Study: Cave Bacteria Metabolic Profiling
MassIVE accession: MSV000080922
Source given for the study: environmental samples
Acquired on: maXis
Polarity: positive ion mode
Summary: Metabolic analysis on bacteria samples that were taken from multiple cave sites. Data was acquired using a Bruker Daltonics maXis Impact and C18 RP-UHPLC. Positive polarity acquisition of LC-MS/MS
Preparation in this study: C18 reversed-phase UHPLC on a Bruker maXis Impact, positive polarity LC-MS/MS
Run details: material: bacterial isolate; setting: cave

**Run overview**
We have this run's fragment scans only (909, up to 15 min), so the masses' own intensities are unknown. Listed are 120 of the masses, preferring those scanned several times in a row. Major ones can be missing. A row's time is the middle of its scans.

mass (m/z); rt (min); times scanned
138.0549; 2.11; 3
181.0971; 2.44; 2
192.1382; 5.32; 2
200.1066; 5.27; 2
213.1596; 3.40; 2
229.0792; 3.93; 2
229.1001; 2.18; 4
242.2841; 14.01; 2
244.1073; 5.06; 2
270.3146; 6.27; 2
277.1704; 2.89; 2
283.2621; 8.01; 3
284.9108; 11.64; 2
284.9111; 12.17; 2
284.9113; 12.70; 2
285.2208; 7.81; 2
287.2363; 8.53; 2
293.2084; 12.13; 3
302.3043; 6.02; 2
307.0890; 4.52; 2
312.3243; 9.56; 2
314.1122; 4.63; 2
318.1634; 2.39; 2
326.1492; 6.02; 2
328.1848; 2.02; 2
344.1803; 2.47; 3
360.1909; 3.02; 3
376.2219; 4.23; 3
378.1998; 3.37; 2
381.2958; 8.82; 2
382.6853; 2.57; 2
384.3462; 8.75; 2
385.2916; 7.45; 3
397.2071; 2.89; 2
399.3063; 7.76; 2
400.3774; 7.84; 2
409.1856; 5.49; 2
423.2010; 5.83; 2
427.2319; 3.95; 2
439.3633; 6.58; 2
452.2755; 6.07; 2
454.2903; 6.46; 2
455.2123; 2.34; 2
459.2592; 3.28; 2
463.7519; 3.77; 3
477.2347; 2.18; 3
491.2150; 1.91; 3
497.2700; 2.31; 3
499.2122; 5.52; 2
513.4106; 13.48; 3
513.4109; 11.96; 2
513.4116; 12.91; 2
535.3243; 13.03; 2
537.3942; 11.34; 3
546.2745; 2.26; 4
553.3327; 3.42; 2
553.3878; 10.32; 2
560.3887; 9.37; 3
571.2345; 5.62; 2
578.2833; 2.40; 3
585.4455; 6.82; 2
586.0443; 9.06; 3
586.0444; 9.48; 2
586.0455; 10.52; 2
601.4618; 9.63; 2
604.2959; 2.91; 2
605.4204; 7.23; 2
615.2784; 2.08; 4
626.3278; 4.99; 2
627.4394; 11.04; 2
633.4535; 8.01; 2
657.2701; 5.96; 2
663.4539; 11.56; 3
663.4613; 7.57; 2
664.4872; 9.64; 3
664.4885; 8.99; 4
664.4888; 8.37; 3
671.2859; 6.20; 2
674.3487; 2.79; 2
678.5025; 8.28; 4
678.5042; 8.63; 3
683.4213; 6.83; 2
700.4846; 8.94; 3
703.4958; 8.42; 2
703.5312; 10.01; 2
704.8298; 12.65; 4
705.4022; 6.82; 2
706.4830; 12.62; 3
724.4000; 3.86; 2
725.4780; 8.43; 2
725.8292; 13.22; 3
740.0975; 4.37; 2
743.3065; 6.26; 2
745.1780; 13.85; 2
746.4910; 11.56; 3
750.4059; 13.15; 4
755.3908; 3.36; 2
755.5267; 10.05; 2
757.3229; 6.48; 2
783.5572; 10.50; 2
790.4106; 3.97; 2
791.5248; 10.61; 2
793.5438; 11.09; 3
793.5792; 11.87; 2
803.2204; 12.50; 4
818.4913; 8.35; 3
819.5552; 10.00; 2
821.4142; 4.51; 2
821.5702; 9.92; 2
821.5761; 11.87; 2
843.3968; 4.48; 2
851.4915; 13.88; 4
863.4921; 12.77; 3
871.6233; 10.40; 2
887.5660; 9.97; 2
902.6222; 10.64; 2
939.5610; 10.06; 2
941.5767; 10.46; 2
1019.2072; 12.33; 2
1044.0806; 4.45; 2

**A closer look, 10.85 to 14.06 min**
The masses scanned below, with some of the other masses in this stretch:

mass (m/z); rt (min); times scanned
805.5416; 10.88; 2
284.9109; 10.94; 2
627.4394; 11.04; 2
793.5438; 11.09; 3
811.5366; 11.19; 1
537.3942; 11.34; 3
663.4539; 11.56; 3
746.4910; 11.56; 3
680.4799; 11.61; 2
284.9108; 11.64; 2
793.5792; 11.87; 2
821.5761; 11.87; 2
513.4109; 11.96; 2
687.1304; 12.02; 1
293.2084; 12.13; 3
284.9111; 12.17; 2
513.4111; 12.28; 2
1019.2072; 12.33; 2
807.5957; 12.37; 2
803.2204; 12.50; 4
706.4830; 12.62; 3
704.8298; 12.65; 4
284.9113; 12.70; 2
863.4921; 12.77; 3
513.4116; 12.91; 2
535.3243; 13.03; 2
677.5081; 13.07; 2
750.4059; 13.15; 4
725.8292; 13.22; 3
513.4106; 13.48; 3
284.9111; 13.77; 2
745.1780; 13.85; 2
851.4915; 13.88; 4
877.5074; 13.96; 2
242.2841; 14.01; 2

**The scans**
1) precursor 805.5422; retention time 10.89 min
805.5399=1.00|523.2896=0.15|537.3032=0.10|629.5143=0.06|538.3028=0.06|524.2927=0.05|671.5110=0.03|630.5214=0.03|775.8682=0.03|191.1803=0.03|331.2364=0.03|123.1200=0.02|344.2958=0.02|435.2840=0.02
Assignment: Losses from the precursor: C6H8O6 to 629.5143. No confident formula. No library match.

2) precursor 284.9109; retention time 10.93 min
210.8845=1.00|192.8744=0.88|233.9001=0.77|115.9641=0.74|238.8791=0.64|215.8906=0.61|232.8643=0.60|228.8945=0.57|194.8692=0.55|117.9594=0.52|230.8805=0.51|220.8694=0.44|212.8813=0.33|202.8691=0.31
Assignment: Likely inorganic or metal-containing ion. Estimated probability 0.80.

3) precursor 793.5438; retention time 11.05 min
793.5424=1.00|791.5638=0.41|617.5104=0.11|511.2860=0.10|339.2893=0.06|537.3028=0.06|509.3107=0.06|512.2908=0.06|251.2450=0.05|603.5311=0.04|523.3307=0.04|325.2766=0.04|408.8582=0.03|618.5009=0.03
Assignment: Tentative composition C43H78NaO11+. A better scan would help confirm this.

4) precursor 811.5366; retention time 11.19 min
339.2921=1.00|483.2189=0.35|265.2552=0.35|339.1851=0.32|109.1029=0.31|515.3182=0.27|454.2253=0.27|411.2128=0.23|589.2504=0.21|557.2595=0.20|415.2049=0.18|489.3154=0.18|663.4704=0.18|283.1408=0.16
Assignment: Small ions: 109.1029 C8H13+. No confident formula. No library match.

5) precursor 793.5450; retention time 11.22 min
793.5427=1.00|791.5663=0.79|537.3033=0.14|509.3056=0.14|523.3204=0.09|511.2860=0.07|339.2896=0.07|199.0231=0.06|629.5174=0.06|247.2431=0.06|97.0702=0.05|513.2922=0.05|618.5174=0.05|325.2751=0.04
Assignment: Tentative composition C43H78NaO11+. A better scan would help confirm this.

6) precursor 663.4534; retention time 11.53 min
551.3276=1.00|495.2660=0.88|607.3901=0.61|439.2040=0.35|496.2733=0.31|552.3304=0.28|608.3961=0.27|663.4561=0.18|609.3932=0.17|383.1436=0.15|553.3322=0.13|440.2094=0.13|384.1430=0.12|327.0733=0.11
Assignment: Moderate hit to Tris(2,4-di-tert-butylphenyl)phosphate, CC(C)(C)c1ccc(OP(=O)(Oc2ccc(C(C)(C)C)cc2C(C)(C)C)Oc2ccc(C(C)(C)C)cc2C(C)(C)C)c(C(C)(C)C)c1; C42H63O4P as [M+H]+. The formula is firmer than the structure.
Peak formulas, by exact mass:
383.1436 C22H24O4P+
439.2040 C26H32O4P+
495.2660 C30H40O4P+
551.3276 C34H48O4P+
607.3901 C38H56O4P+ (C4H8 lost)
663.4561 precursor

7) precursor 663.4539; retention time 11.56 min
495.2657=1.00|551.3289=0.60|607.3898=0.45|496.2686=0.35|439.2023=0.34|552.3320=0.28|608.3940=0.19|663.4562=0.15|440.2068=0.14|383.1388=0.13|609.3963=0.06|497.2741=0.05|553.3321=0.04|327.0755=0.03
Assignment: Putatively Tris(2,4-di-tert-butylphenyl)phosphate (C42H63O4P, [M+H]+): CC(C)(C)c1ccc(OP(=O)(Oc2ccc(C(C)(C)C)cc2C(C)(C)C)Oc2ccc(C(C)(C)C)cc2C(C)(C)C)c(C(C)(C)C)c1 Regioisomers cannot be ruled out by MS2.
Peak formulas, by exact mass:
327.0755 C18H16O4P+
383.1388 C22H24O4P+
439.2023 C26H32O4P+
495.2657 C30H40O4P+
551.3289 C34H48O4P+
607.3898 C38H56O4P+ (C4H8 lost)
663.4562 precursor

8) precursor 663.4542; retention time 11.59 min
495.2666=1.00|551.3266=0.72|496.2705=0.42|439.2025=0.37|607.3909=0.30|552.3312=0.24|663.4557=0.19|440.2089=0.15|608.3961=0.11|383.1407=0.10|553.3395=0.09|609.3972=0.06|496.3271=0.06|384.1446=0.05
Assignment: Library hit: Tris(2,4-di-tert-butylphenyl)phosphate; C42H63O4P; [M+H]+; CC(C)(C)c1ccc(OP(=O)(Oc2ccc(C(C)(C)C)cc2C(C)(C)C)Oc2ccc(C(C)(C)C)cc2C(C)(C)C)c(C(C)(C)C)c1. A positional isomer or stereoisomer could give the same spectrum.
Peak formulas, by exact mass:
383.1407 C22H24O4P+
439.2025 C26H32O4P+
495.2666 C30H40O4P+
551.3266 C34H48O4P+
553.3395 C34H50O4P+
607.3909 C38H56O4P+ (C4H8 lost)
663.4557 precursor

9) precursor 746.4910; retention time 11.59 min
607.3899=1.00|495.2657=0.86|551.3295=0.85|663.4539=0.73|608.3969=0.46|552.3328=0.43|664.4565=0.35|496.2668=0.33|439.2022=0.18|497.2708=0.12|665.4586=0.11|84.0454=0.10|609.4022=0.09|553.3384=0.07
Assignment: Small ions: 84.0454 C4H6NO+. No confident formula. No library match.

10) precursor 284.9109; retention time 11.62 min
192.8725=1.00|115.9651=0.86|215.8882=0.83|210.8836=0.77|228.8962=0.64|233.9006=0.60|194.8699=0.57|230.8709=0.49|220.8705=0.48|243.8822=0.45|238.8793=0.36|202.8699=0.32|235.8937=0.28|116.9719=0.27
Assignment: Likely inorganic or metal-containing ion. Estimated probability 0.80.

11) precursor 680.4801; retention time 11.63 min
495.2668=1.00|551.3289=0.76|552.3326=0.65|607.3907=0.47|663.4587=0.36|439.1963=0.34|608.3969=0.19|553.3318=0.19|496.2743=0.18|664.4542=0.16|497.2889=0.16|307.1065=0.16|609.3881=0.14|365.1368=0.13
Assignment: Comes out with scan 7, and the two masses fit one molecule, C42H63O4P, as [M+H]+ there and [M+NH4]+ here. [M+NH4]+ of C42H63O4P, probably Tris(2,4-di-tert-butylphenyl)phosphate, CC(C)(C)c1ccc(OP(=O)(Oc2ccc(C(C)(C)C)cc2C(C)(C)C)Oc2ccc(C(C)(C)C)cc2C(C)(C)C)c(C(C)(C)C)c1. Estimated probability 0.74. Class: Organic phosphoric acids and derivatives.
Chance of each structure for C42H63O4P [M+NH4]+:
Tris(2,4-di-tert-butylphenyl)phosphate, CC(C)(C)c1ccc(OP(=O)(Oc2ccc(C(C)(C)C)cc2C(C)(C)C)Oc2ccc(C(C)(C)C)cc2C(C)(C)C)c(C(C)(C)C)c1, p=0.74
none of these, p=0.26
Peak formulas, by exact mass:
307.1065 C16H20O4P+
495.2668 C30H40O4P+
551.3289 C34H48O4P+
607.3907 C38H56O4P+ (C4H11N lost)
663.4587 C42H64O4P+ (NH3 lost)
664.4542 C41H63NO4P+ (CH4 lost)

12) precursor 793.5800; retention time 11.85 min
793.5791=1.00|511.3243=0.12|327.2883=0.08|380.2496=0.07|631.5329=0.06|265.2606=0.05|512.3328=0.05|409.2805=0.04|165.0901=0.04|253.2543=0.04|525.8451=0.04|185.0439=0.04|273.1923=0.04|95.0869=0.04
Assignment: Losses from the precursor: C6H10O5 to 631.5329. Small ions: 95.0869 C7H11+. No confident formula. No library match.

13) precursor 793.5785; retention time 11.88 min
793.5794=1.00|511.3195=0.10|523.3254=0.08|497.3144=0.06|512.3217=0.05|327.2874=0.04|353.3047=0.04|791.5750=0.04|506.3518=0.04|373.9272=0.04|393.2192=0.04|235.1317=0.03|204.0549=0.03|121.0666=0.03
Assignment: No confident formula. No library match.

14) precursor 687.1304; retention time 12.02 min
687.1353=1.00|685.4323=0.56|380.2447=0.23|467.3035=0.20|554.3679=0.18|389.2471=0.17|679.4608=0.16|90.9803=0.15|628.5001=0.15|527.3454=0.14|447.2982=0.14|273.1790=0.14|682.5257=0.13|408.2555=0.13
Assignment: No confident formula. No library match.

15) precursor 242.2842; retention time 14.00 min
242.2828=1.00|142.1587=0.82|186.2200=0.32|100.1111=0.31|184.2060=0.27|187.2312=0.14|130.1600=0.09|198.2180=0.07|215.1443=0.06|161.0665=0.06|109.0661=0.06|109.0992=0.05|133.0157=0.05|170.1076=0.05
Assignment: The ion is C16H36N+. Estimated probability 0.99. Class: Organonitrogen compounds.
Peak formulas, by exact mass:
100.1111 C6H14N+
130.1600 C8H20N+
142.1587 C9H20N+
184.2060 C12H26N+ (C4H10 lost)
186.2200 C12H28N+ (C4H8 lost)
242.2828 precursor

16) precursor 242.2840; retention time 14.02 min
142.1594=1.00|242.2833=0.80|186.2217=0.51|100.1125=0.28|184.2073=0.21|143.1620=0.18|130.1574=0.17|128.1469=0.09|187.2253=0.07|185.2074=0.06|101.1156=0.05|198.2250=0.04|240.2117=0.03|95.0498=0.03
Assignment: [M]+ of C16H36N: Tetrabutylammonium, CCCC[N+](CCCC)(CCCC)CCCC. Estimated probability 0.94.
Chance of each structure for C16H36N [M]+:
Tetrabutylammonium, CCCC[N+](CCCC)(CCCC)CCCC, p=0.94
none of these, p=0.06
Peak formulas, by exact mass:
100.1125 C6H14N+
130.1574 C8H20N+
142.1594 C9H20N+
184.2073 C12H26N+ (C4H10 lost)
186.2217 C12H28N+ (C4H8 lost)
242.2833 precursor

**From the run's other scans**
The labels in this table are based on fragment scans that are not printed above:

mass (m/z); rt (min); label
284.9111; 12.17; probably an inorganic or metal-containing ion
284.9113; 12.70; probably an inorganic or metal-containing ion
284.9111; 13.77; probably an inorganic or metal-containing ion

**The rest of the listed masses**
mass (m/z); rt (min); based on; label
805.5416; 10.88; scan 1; unknown
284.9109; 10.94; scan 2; probably an inorganic or metal-containing ion
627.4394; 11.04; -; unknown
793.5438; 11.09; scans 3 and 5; tentatively C43H78NaO11+
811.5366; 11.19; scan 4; unknown
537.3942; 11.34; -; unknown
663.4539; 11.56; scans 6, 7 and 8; putatively Tris(2,4-di-tert-butylphenyl)phosphate, C42H63O4P [M+H]+, usually a lab contaminant
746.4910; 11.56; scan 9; unknown
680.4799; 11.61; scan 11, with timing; probably [M+NH4]+ of the molecule that gives 663.4539 (putatively Tris(2,4-di-tert-butylphenyl)phosphate), usually a lab contaminant
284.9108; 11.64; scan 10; probably an inorganic or metal-containing ion
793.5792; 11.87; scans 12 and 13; unknown
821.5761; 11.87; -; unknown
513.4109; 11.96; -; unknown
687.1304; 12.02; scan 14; unknown
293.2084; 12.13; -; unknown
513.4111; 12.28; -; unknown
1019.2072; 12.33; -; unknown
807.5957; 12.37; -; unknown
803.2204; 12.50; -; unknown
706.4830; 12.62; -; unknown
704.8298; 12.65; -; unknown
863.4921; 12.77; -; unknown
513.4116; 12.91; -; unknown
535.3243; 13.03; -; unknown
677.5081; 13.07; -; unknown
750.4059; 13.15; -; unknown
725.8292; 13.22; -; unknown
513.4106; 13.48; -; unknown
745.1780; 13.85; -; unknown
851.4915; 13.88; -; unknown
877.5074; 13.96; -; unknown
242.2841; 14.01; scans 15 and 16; Tetrabutylammonium, C16H36N [M]+, usually a lab contaminant

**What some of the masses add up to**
- At 11.56 min, 2 masses probably come from one molecule, putatively Tris(2,4-di-tert-butylphenyl)phosphate (C42H63O4P), usually a lab contaminant: 663.4539 [M+H]+ and 680.4799 [M+NH4]+.